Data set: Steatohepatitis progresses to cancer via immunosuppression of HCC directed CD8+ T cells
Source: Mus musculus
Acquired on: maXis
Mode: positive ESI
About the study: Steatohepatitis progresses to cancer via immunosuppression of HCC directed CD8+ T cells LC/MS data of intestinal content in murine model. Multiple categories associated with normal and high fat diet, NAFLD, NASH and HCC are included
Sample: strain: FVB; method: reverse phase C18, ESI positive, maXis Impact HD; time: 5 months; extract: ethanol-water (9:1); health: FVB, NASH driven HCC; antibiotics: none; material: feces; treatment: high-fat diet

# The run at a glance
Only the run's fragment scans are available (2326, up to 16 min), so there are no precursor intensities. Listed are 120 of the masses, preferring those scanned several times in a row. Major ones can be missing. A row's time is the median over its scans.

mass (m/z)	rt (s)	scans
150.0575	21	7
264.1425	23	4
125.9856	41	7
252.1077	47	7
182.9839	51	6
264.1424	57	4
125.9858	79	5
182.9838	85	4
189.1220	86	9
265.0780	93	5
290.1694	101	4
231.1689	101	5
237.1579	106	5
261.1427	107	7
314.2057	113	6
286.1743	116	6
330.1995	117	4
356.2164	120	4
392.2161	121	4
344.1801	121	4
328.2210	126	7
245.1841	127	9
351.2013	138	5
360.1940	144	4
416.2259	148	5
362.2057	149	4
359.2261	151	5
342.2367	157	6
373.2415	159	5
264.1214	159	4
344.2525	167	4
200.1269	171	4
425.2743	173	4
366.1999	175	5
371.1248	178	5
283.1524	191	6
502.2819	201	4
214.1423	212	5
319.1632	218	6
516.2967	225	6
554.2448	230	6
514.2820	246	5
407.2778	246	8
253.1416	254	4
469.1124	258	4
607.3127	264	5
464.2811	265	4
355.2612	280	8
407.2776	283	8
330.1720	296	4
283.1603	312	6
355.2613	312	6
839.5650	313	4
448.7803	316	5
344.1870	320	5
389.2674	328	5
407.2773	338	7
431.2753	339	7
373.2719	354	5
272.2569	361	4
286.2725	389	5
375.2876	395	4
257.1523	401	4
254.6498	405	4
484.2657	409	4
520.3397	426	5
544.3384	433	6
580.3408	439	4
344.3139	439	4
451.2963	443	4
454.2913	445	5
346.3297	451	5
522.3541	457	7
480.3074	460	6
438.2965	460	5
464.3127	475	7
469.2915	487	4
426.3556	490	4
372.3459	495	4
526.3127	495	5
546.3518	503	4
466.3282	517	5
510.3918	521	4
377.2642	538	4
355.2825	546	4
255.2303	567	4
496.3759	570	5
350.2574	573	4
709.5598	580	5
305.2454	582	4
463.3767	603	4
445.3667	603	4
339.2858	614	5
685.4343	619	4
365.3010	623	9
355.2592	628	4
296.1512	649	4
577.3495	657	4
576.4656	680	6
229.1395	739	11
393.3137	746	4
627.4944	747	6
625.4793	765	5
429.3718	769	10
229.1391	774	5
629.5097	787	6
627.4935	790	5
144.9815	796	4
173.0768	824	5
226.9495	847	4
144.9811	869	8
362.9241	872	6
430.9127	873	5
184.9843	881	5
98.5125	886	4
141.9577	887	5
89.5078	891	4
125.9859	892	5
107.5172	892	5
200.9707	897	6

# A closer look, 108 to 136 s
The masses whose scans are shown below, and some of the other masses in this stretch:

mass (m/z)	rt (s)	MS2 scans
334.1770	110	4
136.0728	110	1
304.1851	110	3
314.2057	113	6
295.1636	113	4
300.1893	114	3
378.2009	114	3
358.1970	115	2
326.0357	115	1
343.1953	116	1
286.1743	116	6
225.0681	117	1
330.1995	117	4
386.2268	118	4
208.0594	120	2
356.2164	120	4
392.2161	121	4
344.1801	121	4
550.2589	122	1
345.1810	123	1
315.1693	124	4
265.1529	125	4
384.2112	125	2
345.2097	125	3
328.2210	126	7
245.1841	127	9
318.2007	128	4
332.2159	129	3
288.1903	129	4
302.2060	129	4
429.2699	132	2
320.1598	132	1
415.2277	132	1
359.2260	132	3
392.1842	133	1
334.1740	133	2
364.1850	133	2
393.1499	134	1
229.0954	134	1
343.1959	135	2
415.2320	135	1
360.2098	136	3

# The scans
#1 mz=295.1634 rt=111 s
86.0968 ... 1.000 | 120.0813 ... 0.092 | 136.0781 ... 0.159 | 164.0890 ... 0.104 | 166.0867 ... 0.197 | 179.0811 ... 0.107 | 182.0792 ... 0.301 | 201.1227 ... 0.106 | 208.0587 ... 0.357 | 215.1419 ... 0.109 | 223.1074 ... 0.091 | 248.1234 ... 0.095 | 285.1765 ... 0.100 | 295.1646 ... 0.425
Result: Likely formula C15H22N2O4 ([M+H]+, ion C15H23N2O4+). (p = 0.88). Class: Carboxylic acids and derivatives. A better scan would help confirm this.
Ranked candidates for C15H22N2O4 [M+H]+:
H-Leu-Tyr-OH, CC(C)CC(N)C(=O)NC(Cc1ccc(O)cc1)C(=O)O (0.26)
H-Tyr-Leu-OH, CC(C)CC(NC(=O)C(N)Cc1ccc(O)cc1)C(=O)O (0.09)
H-Tyr-Ile-OH, CCC(C)C(NC(=O)C(N)Cc1ccc(O)cc1)C(=O)O (0.06)
CCCCC(NC(=O)C(N)Cc1ccc(O)cc1)C(=O)O (0.03)
none of these (0.56)
Peaks:
m/z 86.0968 C5H12N+
m/z 120.0813 C8H10N+
m/z 166.0867 C9H12NO2+
m/z 179.0811 C9H11N2O2+
m/z 182.0792 C9H12NO3+
m/z 201.1227 C9H17N2O3+ (loss of C6H6O)
m/z 208.0587 C10H10NO4+ (loss of C5H13N)
m/z 223.1074 C11H15N2O3+ (loss of C4H8O)
m/z 295.1646 precursor

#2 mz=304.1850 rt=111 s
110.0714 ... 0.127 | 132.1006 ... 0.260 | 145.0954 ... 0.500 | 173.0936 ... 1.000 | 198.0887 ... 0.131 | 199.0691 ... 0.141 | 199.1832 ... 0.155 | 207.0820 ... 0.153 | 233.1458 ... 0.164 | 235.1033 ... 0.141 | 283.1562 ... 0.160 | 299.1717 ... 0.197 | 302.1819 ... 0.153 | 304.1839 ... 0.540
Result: Likely formula C13H25N3O5 ([M+H]+, ion C13H26N3O5+). A better scan would help confirm this. (p = 0.76).
Ranked candidates for C13H25N3O5 [M+H]+:
Thr-Ala-Leu, CC(C)CC(NC(=O)C(C)NC(=O)C(N)C(C)O)C(=O)O (0.11)
Thr-Ala-Ile, CCC(C)C(NC(=O)C(C)NC(=O)C(N)C(C)O)C(=O)O (0.07)
Ala-Thr-Leu, CC(C)CC(NC(=O)C(NC(=O)C(C)N)C(C)O)C(=O)O (0.03)
none of these (0.79)
Peaks:
m/z 110.0714 C5H8N3+
m/z 132.1006 C6H14NO2+
m/z 145.0954 C6H13N2O2+
m/z 233.1458 C10H21N2O4+ (loss of C3H5NO)
m/z 304.1839 precursor

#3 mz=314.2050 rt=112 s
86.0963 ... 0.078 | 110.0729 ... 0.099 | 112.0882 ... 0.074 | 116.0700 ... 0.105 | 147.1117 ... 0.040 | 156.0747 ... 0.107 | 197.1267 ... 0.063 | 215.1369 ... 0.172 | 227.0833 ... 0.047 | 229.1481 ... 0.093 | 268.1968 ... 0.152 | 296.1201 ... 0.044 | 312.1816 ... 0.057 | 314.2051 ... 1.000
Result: Likely formula C15H27N3O4 ([M+H]+, ion C15H28N3O4+). A better scan would help confirm this. (p = 0.75).
Peaks:
m/z 86.0963 C5H12N+
m/z 116.0700 C5H10NO2+
m/z 147.1117 C6H15N2O2+
m/z 156.0747 C6H10N3O2+
m/z 197.1267 C10H17N2O2+
m/z 215.1369 C10H19N2O3+ (loss of C5H9NO)
m/z 314.2051 precursor

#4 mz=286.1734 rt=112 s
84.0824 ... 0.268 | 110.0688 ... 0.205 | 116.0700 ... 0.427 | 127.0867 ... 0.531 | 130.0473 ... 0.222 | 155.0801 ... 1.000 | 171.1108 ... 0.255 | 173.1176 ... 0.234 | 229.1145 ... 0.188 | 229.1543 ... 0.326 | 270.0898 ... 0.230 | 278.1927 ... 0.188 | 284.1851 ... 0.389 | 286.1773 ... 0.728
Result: The ion is C13H24N3O4+. A better scan would help confirm this.

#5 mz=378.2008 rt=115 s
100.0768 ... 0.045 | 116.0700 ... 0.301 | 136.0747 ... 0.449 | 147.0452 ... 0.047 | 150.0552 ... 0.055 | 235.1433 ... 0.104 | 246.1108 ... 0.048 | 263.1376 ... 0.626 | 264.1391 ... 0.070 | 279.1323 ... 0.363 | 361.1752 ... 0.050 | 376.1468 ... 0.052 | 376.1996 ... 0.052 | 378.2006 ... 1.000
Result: Tentatively Val-Tyr-Pro, CC(C)C(N)C(=O)NC(Cc1ccc(O)cc1)C(=O)N1CCCC1C(=O)O or a related isomer (C19H27N3O5, [M+H]+). (p = 0.52). Class: Carboxylic acids and derivatives.
Ranked candidates for C19H27N3O5 [M+H]+:
Val-Tyr-Pro, CC(C)C(N)C(=O)NC(Cc1ccc(O)cc1)C(=O)N1CCCC1C(=O)O (0.13)
NCCCCC(=O)NC(Cc1ccc(O)cc1)C(=O)N1CCCC1C(=O)O (in silico) (0.11)
Tyr-Val-Pro, CC(C)C(NC(=O)C(N)Cc1ccc(O)cc1)C(=O)N1CCCC1C(=O)O (0.07)
none of these (0.69)
Peaks:
m/z 100.0768 C5H10NO+
m/z 116.0700 C5H10NO2+
m/z 136.0747 C8H10NO+
m/z 150.0552 C8H8NO2+
m/z 235.1433 C13H19N2O2+
m/z 246.1108 C14H16NO3+
m/z 263.1376 C14H19N2O3+
m/z 279.1323 C14H19N2O4+ (loss of C5H9NO)
m/z 361.1752 C19H25N2O5+ (loss of NH3)
m/z 378.2006 precursor

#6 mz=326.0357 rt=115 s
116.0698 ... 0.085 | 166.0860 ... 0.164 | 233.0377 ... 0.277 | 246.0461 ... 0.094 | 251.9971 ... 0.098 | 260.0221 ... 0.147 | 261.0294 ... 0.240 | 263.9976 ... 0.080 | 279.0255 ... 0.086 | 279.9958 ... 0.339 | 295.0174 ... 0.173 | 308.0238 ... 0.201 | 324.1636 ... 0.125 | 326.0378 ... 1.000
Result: Likely Urothion, CSc1c(C(O)CO)sc2nc3nc(N)[nH]c(=O)c3nc12 (C11H11N5O3S2, [M+H]+). (p = 0.74).
Ranked candidates for C11H11N5O3S2 [M+H]+:
Urothion, CSc1c(C(O)CO)sc2nc3nc(N)[nH]c(=O)c3nc12 (0.74)
none of these (0.26)
Peaks:
m/z 166.0860 C9H12NO2+
m/z 251.9971 C8H6N5OS2+ (loss of C3H6O2)
m/z 260.0221 C10H6N5O2S+
m/z 263.9976 C9H6N5OS2+ (piece *c1sc2nc3nc(N)[nH]c(=O)c3nc2c1SC)
m/z 279.9958 C9H6N5O2S2+ (loss of C2H6O)
m/z 308.0238 C11H10N5O2S2+ (loss of H2O)
m/z 326.0378 precursor

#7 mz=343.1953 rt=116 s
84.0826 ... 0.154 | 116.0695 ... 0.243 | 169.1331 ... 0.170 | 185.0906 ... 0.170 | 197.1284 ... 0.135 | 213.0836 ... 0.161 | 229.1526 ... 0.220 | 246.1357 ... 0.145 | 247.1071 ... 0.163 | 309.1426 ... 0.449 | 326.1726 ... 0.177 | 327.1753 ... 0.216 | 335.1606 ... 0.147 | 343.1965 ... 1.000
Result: Tentative composition C15H27N4O5+. A better scan would help confirm this. (p = 0.69).
Ranked candidates for C15H26N4O5 [M+H]+:
Asn-Pro-Ile, CCC(C)C(NC(=O)C1CCCN1C(=O)C(N)CC(N)=O)C(=O)O (0.13)
Asn-Pro-Leu, CC(C)CC(NC(=O)C1CCCN1C(=O)C(N)CC(N)=O)C(=O)O (0.03)
none of these (0.84)
Peaks:
m/z 116.0695 C5H10NO2+
m/z 169.1331 C9H17N2O+
m/z 185.0906 C8H13N2O3+
m/z 197.1284 C10H17N2O2+
m/z 213.0836 C9H13N2O4+
m/z 229.1526 C11H21N2O3+
m/z 247.1071 C13H15N2O3+
m/z 326.1726 C15H24N3O5+ (loss of NH3)
m/z 343.1965 precursor

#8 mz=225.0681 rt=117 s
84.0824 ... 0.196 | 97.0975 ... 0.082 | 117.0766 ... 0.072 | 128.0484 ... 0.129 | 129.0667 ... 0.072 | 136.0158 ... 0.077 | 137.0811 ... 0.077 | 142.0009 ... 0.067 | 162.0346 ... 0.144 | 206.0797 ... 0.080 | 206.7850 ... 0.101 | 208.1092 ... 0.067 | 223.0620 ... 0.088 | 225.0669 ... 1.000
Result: No confident match or formula.

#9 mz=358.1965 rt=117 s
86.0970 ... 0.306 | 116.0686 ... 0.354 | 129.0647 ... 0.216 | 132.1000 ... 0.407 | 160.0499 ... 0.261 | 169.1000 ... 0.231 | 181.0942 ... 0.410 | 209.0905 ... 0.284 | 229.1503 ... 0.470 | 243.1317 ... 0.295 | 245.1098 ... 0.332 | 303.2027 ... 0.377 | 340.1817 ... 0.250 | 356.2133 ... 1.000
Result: Tentative composition C16H28N3O6+. A better scan would help confirm this.

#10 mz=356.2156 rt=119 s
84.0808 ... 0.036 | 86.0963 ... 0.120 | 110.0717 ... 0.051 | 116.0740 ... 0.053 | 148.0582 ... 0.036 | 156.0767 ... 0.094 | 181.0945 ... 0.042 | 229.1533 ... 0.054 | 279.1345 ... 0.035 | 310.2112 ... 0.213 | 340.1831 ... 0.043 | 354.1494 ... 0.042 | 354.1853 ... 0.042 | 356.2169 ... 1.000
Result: Tentative composition C17H30N3O5+. A better scan would help confirm this. (p = 0.73).
Peaks:
m/z 84.0808 C5H10N+
m/z 86.0963 C5H12N+
m/z 110.0717 C5H8N3+
m/z 148.0582 C5H10NO4+
m/z 156.0767 C6H10N3O2+
m/z 181.0945 C9H13N2O2+
m/z 229.1533 C11H21N2O3+
m/z 279.1345 C14H19N2O4+
m/z 310.2112 C16H28N3O3+ (loss of CH2O2)
m/z 340.1831 C16H26N3O5+ (loss of CH4)
m/z 356.2169 precursor

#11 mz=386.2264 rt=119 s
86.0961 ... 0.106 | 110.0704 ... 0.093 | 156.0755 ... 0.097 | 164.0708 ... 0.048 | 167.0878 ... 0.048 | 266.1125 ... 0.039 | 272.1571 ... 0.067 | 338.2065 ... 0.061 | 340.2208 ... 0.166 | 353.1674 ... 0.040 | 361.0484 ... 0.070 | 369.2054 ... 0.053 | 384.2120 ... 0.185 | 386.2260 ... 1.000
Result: Tentative composition C18H32N3O6+. A better scan would help confirm this. (p = 0.74).
Peaks:
m/z 86.0961 C5H12N+
m/z 110.0704 C5H8N3+
m/z 156.0755 C6H10N3O2+
m/z 164.0708 C9H10NO2+
m/z 272.1571 C12H22N3O4+
m/z 338.2065 C17H28N3O4+ (loss of CH4O2)
m/z 340.2208 C17H30N3O4+ (loss of CH2O2)
m/z 386.2260 precursor

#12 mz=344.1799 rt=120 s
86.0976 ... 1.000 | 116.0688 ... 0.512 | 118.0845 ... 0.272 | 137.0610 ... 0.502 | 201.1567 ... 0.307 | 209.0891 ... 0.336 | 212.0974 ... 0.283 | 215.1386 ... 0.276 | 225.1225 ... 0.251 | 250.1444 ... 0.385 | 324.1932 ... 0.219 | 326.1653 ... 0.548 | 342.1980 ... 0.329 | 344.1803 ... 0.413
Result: Tentative composition C15H26N3O6+. A better scan would help confirm this. (p = 0.75).
Peaks:
m/z 86.0976 C5H12N+
m/z 116.0688 C5H10NO2+
m/z 118.0845 C5H12NO2+
m/z 201.1567 C10H21N2O2+
m/z 209.0891 C10H13N2O3+
m/z 215.1386 C10H19N2O3+
m/z 225.1225 C11H17N2O3+
m/z 250.1444 C14H20NO3+ (loss of CH6N2O3)
m/z 344.1803 precursor

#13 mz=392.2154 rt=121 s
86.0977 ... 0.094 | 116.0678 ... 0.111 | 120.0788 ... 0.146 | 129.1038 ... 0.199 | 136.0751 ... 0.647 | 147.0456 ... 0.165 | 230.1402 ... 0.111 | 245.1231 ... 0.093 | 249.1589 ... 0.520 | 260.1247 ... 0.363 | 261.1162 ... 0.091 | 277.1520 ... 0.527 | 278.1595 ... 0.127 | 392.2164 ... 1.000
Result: Tentative composition C20H30N3O5+. A better scan would help confirm this. (p = 0.72).
Ranked candidates for C20H29N3O5 [M+H]+:
Leu-Tyr-Pro, CC(C)CC(N)C(=O)NC(Cc1ccc(O)cc1)C(=O)N1CCCC1C(=O)O (0.09)
Ile-Tyr-Pro, CCC(C)C(N)C(=O)NC(Cc1ccc(O)cc1)C(=O)N1CCCC1C(=O)O (0.07)
Tyr-Ile-Pro, CCC(C)C(NC(=O)C(N)Cc1ccc(O)cc1)C(=O)N1CCCC1C(=O)O (0.06)
Tyr-Leu-Pro, CC(C)CC(NC(=O)C(N)Cc1ccc(O)cc1)C(=O)N1CCCC1C(=O)O (0.05)
none of these (0.73)
Peaks:
m/z 86.0977 C5H12N+
m/z 120.0788 C8H10N+
m/z 136.0751 C8H10NO+
m/z 249.1589 C14H21N2O2+
m/z 277.1520 C15H21N2O3+
m/z 392.2164 precursor

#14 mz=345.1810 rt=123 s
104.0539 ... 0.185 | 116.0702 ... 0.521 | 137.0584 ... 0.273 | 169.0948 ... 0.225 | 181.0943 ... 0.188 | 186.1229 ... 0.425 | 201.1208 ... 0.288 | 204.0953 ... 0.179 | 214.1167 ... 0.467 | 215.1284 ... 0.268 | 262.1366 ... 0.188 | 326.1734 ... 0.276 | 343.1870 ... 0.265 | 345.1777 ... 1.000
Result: Fragments with one fitting formula: 116.0702 C5H10NO2+.

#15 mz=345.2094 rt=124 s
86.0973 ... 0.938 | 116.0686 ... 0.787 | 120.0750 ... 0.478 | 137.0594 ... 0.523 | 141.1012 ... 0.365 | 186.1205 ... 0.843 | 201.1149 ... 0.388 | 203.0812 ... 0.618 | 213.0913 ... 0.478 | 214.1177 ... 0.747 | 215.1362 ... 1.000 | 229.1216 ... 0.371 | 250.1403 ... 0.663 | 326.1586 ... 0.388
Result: Likely formula C15H28N4O5 ([M+H]+, ion C15H29N4O5+). A better scan would help confirm this. (p = 0.82).
Ranked candidates for C15H28N4O5 [M+H]+:
Asn-Val-Ile, CCC(C)C(NC(=O)C(NC(=O)C(N)CC(N)=O)C(C)C)C(=O)O (0.06)
Val-Asn-Leu, CC(C)CC(NC(=O)C(CC(N)=O)NC(=O)C(N)C(C)C)C(=O)O (0.04)
Asn-Val-Leu, CC(C)CC(NC(=O)C(NC(=O)C(N)CC(N)=O)C(C)C)C(=O)O (0.03)
none of these (0.87)
Peaks:
m/z 86.0973 C5H12N+
m/z 120.0750 C3H10N3O2+
m/z 137.0594 C8H9O2+
m/z 141.1012 C7H13N2O+
m/z 214.1177 C9H16N3O3+
m/z 215.1362 C10H19N2O3+

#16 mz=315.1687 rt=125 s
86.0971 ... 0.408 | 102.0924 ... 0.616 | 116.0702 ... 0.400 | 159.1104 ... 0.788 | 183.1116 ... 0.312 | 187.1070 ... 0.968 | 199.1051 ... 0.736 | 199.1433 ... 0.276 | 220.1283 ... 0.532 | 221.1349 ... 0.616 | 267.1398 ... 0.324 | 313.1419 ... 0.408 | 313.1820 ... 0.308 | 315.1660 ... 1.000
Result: Tentative composition C16H24N2NaO3+. Another ion of the same compound would help confirm this. (p = 0.65).
Peaks:
m/z 86.0971 C5H12N+
m/z 102.0924 C5H12NO+
m/z 116.0702 C5H10NO2+
m/z 159.1104 C7H15N2O2+
m/z 220.1283 C11H19NNaO2+ (loss of C5H5NO)
m/z 315.1660 precursor

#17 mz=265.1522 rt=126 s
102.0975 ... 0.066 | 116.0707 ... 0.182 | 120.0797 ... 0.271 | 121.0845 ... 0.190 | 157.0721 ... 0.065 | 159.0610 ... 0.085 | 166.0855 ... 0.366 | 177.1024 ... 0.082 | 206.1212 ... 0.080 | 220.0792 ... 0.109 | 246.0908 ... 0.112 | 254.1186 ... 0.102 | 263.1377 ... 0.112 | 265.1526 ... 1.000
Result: Likely formula C14H20N2O3 ([M+H]+, ion C14H21N2O3+). A better scan would help confirm this. (p = 0.74).
Peaks:
m/z 116.0707 C5H10NO2+
m/z 120.0797 C8H10N+
m/z 121.0845 C5H13O3+
m/z 166.0855 C9H12NO2+ (loss of C5H9NO)
m/z 177.1024 C10H13N2O+ (loss of C4H8O2)
m/z 265.1526 precursor

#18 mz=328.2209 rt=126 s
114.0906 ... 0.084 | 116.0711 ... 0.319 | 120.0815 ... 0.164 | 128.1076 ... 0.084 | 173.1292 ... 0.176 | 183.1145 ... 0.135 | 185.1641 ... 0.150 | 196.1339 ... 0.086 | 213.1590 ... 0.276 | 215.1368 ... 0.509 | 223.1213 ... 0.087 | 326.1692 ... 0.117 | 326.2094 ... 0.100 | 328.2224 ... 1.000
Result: Tentative composition C16H30N3O4+. A better scan would help confirm this. (p = 0.89).
Ranked candidates for C16H29N3O4 [M+H]+:
Ile-Val-Pro, CCC(C)C(N)C(=O)NC(C(=O)N1CCCC1C(=O)O)C(C)C (0.11)
Leu-Val-Pro, CC(C)CC(N)C(=O)NC(C(=O)N1CCCC1C(=O)O)C(C)C (0.09)
Val-Ile-Pro, CCC(C)C(NC(=O)C(N)C(C)C)C(=O)N1CCCC1C(=O)O (0.06)
Val-Leu-Pro, CC(C)CC(NC(=O)C(N)C(C)C)C(=O)N1CCCC1C(=O)O (0.05)
none of these (0.69)
Peaks:
m/z 114.0906 C6H12NO+
m/z 116.0711 C5H10NO2+
m/z 120.0815 C8H10N+
m/z 128.1076 C7H14NO+
m/z 173.1292 C8H17N2O2+
m/z 183.1145 C14H15+
m/z 185.1641 C10H21N2O+
m/z 196.1339 C11H18NO2+
m/z 213.1590 C11H21N2O2+
m/z 215.1368 C10H19N2O3+
m/z 328.2224 precursor

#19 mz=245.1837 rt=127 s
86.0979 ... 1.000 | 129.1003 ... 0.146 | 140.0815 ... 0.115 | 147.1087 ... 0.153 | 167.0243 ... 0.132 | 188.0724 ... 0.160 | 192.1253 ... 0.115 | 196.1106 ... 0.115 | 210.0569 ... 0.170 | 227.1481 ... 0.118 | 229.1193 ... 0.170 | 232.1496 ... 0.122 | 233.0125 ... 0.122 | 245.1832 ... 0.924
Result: The ion is C12H25N2O3+. A better scan would help confirm this.

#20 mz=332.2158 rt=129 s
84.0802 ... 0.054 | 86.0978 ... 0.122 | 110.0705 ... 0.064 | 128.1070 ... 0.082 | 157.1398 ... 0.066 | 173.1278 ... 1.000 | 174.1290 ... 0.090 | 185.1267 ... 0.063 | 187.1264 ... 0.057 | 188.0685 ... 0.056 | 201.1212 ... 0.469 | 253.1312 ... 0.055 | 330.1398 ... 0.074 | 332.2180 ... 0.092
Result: Likely formula C15H29N3O5 ([M+H]+, ion C15H30N3O5+). A better scan would help confirm this. (p = 0.87).
Peaks:
m/z 84.0802 C5H10N+
m/z 110.0705 C5H8N3+
m/z 128.1070 C7H14NO+
m/z 173.1278 C8H17N2O2+
m/z 185.1267 C9H17N2O2+
m/z 201.1212 C9H17N2O3+
m/z 332.2180 precursor

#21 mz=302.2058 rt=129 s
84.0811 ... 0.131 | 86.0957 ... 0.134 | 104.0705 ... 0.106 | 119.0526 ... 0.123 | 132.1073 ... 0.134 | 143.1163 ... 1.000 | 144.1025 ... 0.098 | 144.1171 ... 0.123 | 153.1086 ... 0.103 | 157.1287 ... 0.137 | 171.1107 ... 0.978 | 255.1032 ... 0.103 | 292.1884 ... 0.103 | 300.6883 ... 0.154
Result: Likely formula C14H27N3O4 ([M+H]+, ion C14H28N3O4+). A better scan would help confirm this. (p = 0.90).
Ranked candidates for C14H27N3O4 [M+H]+:
Ala-Leu-Val, CC(C)CC(NC(=O)C(C)N)C(=O)NC(C(=O)O)C(C)C (0.16)
Ala-Ile-Val, CCC(C)C(NC(=O)C(C)N)C(=O)NC(C(=O)O)C(C)C (0.08)
Ala-Val-Leu, CC(C)CC(NC(=O)C(NC(=O)C(C)N)C(C)C)C(=O)O (0.03)
none of these (0.73)
Peaks:
m/z 84.0811 C5H10N+
m/z 86.0957 C5H12N+
m/z 104.0705 C4H10NO2+
m/z 143.1163 C7H15N2O+
m/z 144.1025 C7H14NO2+
m/z 171.1107 C8H15N2O2+

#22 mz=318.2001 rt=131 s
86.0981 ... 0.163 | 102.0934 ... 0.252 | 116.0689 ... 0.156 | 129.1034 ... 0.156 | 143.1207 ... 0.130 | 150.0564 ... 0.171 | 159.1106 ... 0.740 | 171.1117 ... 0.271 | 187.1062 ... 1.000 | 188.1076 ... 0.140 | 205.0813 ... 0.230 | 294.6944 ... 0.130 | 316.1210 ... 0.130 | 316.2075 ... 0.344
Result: Likely formula C14H27N3O5 ([M+H]+, ion C14H28N3O5+). A better scan would help confirm this. (p = 0.92).
Peaks:
m/z 116.0689 C5H10NO2+
m/z 159.1106 C7H15N2O2+
m/z 171.1117 C8H15N2O2+
m/z 187.1062 C8H15N2O3+
m/z 205.0813 C7H13N2O5+

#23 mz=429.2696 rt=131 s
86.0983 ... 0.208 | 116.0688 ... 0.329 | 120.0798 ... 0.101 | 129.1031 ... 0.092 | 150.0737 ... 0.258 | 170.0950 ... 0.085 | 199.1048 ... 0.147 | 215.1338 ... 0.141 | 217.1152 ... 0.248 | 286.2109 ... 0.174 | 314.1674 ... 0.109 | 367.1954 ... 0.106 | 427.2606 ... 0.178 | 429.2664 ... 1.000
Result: Likely formula C20H36N4O6 ([M+H]+, ion C20H37N4O6+). (p = 0.89). Class: Polypeptides. A better scan would help confirm this.
Peaks:
m/z 120.0798 C8H10N+
m/z 129.1031 C6H13N2O+
m/z 170.0950 C12H12N+
m/z 217.1152 C9H17N2O4+
m/z 286.2109 C14H28N3O3+
m/z 314.1674 C14H24N3O5+
m/z 367.1954 C17H27N4O5+
m/z 429.2664 precursor

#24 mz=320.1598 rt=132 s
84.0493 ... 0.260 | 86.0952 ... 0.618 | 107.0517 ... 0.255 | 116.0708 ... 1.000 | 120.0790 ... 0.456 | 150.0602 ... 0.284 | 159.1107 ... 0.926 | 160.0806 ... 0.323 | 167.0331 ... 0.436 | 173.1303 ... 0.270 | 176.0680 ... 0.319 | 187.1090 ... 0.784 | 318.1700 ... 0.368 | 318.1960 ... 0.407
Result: Likely formula C16H21N3O4 ([M+H]+, ion C16H22N3O4+). A better scan would help confirm this. (p = 0.76).
Ranked candidates for C16H21N3O4 [M+H]+:
Gly-Phe-Pro, NCC(=O)NC(Cc1ccccc1)C(=O)N1CCCC1C(=O)O (0.07)
Gly-Pro-Phe, NCC(=O)N1CCCC1C(=O)NC(Cc1ccccc1)C(=O)O (0.07)
none of these (0.86)
Peaks:
m/z 86.0952 C5H12N+
m/z 116.0708 C5H10NO2+
m/z 120.0790 C8H10N+
m/z 159.1107 C7H15N2O2+
m/z 167.0331 C8H7O4+
m/z 173.1303 C13H17+
m/z 176.0680 C10H10NO2+

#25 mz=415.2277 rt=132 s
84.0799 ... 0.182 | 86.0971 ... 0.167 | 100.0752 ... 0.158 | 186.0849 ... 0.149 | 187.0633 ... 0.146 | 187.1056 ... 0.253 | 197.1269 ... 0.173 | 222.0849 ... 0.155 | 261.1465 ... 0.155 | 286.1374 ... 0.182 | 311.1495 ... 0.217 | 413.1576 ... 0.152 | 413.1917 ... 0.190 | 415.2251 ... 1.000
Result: Tentative composition C23H31N2O5+. A better scan would help confirm this.

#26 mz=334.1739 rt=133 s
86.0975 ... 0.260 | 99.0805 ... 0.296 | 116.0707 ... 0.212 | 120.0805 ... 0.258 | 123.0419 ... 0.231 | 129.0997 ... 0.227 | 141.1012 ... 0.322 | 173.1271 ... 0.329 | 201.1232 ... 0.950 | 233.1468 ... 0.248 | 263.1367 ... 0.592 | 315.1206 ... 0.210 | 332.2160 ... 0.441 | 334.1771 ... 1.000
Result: Tentatively Ala-Pro-Phe, CC(N)C(=O)N1CCCC1C(=O)NC(Cc1ccccc1)C(=O)O or a related isomer (C17H23N3O4, [M+H]+). A better scan would help confirm this. (p = 0.62).
Peaks:
m/z 86.0975 C5H12N+
m/z 99.0805 C6H11O+
m/z 116.0707 C5H10NO2+
m/z 120.0805 C8H10N+
m/z 141.1012 C7H13N2O+
m/z 173.1271 C8H17N2O2+
m/z 201.1232 C9H17N2O3+
m/z 263.1367 C14H19N2O3+ (loss of C3H5NO)
m/z 334.1771 precursor

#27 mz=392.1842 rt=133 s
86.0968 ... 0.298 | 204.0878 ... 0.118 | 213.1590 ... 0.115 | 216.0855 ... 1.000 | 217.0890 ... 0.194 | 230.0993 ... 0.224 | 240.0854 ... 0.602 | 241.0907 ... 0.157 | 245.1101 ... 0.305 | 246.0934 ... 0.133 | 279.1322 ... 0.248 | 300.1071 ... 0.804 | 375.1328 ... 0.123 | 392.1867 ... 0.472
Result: Fragments with one fitting formula: 86.0968 C5H12N+.

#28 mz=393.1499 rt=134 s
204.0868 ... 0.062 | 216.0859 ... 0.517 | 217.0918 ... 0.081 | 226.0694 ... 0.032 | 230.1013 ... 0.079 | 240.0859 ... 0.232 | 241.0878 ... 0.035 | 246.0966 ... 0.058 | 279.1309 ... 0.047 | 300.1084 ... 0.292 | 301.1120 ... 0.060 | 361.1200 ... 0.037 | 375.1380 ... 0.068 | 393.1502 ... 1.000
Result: Tentatively COC(=O)NC(C(=O)OC)C(O)Cc1c(C)nc2n(C)c3nc[nH]c3c(=O)n12 (C16H20N6O6, [M+H]+). (p = 0.64). Class: Carboxylic acids and derivatives.
Ranked candidates for C16H20N6O6 [M+H]+:
COC(=O)NC(C(=O)OC)C(O)Cc1c(C)nc2n(C)c3nc[nH]c3c(=O)n12 (0.64)
COC(=O)NC(CC(O)c1c(C)nc2n(C)c3nc[nH]c3c(=O)n12)C(=O)OC (in silico) (0.03)
none of these (0.33)
Peaks:
m/z 300.1084 C14H14N5O3+ (loss of C2H7NO3)
m/z 361.1200 C15H17N6O5+ (loss of CH4O)
m/z 375.1380 C16H19N6O5+ (loss of H2O)
m/z 393.1502 precursor

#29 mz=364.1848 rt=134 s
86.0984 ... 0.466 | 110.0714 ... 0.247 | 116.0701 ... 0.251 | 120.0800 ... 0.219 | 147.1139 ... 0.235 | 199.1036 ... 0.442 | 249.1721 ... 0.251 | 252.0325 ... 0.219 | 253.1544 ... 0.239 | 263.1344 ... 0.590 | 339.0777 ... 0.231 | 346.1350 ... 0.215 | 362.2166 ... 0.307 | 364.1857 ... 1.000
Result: Tentative composition C18H26N3O5+. A better scan would help confirm this.

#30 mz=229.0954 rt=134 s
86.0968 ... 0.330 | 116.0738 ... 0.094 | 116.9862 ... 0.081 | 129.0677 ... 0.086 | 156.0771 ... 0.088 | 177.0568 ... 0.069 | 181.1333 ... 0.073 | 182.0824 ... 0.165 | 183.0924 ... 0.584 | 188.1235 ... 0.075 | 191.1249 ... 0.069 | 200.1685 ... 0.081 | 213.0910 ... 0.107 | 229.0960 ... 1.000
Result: The ion is C13H13N2O2+. A better scan would help confirm this.

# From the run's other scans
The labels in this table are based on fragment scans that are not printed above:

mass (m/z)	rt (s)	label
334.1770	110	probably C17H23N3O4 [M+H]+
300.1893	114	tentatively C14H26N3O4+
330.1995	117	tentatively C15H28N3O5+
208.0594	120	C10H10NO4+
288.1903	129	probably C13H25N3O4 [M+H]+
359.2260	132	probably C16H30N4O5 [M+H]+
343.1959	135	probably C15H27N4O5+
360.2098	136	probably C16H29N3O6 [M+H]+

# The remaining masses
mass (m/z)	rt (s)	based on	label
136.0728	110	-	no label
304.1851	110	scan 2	probably C13H25N3O5 [M+H]+
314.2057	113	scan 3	probably C15H27N3O4 [M+H]+
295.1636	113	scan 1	probably C15H22N2O4 [M+H]+
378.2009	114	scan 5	tentatively Val-Tyr-Pro or an isomer, C19H27N3O5 [M+H]+
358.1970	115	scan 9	tentatively C16H28N3O6+
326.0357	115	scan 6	likely Urothion, C11H11N5O3S2 [M+H]+
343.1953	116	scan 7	tentatively C15H27N4O5+
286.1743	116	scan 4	probably C13H24N3O4+
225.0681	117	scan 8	no label
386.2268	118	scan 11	tentatively C18H32N3O6+
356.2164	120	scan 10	tentatively C17H30N3O5+
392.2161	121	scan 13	tentatively C20H30N3O5+
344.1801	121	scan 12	tentatively C15H26N3O6+
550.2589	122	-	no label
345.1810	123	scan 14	no label
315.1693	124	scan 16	tentatively C16H24N2NaO3+
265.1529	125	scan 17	probably C14H20N2O3 [M+H]+
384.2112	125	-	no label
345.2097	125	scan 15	probably C15H28N4O5 [M+H]+
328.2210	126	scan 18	tentatively C16H30N3O4+
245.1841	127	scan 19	probably C12H25N2O3+
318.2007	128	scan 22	probably C14H27N3O5 [M+H]+
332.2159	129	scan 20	probably C15H29N3O5 [M+H]+
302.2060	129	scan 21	probably C14H27N3O4 [M+H]+
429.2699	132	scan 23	probably C20H36N4O6 [M+H]+
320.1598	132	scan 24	probably C16H21N3O4 [M+H]+
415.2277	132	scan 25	tentatively C23H31N2O5+
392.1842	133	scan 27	no label
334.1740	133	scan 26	tentatively Ala-Pro-Phe or an isomer, C17H23N3O4 [M+H]+
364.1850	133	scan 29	tentatively C18H26N3O5+
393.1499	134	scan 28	tentatively COC(=O)NC(C(=O)OC)C(O)Cc1c(C)nc2n(C)c3nc[nH]c3c(=O)n12, C16H20N6O6 [M+H]+
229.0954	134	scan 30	probably C13H13N2O2+
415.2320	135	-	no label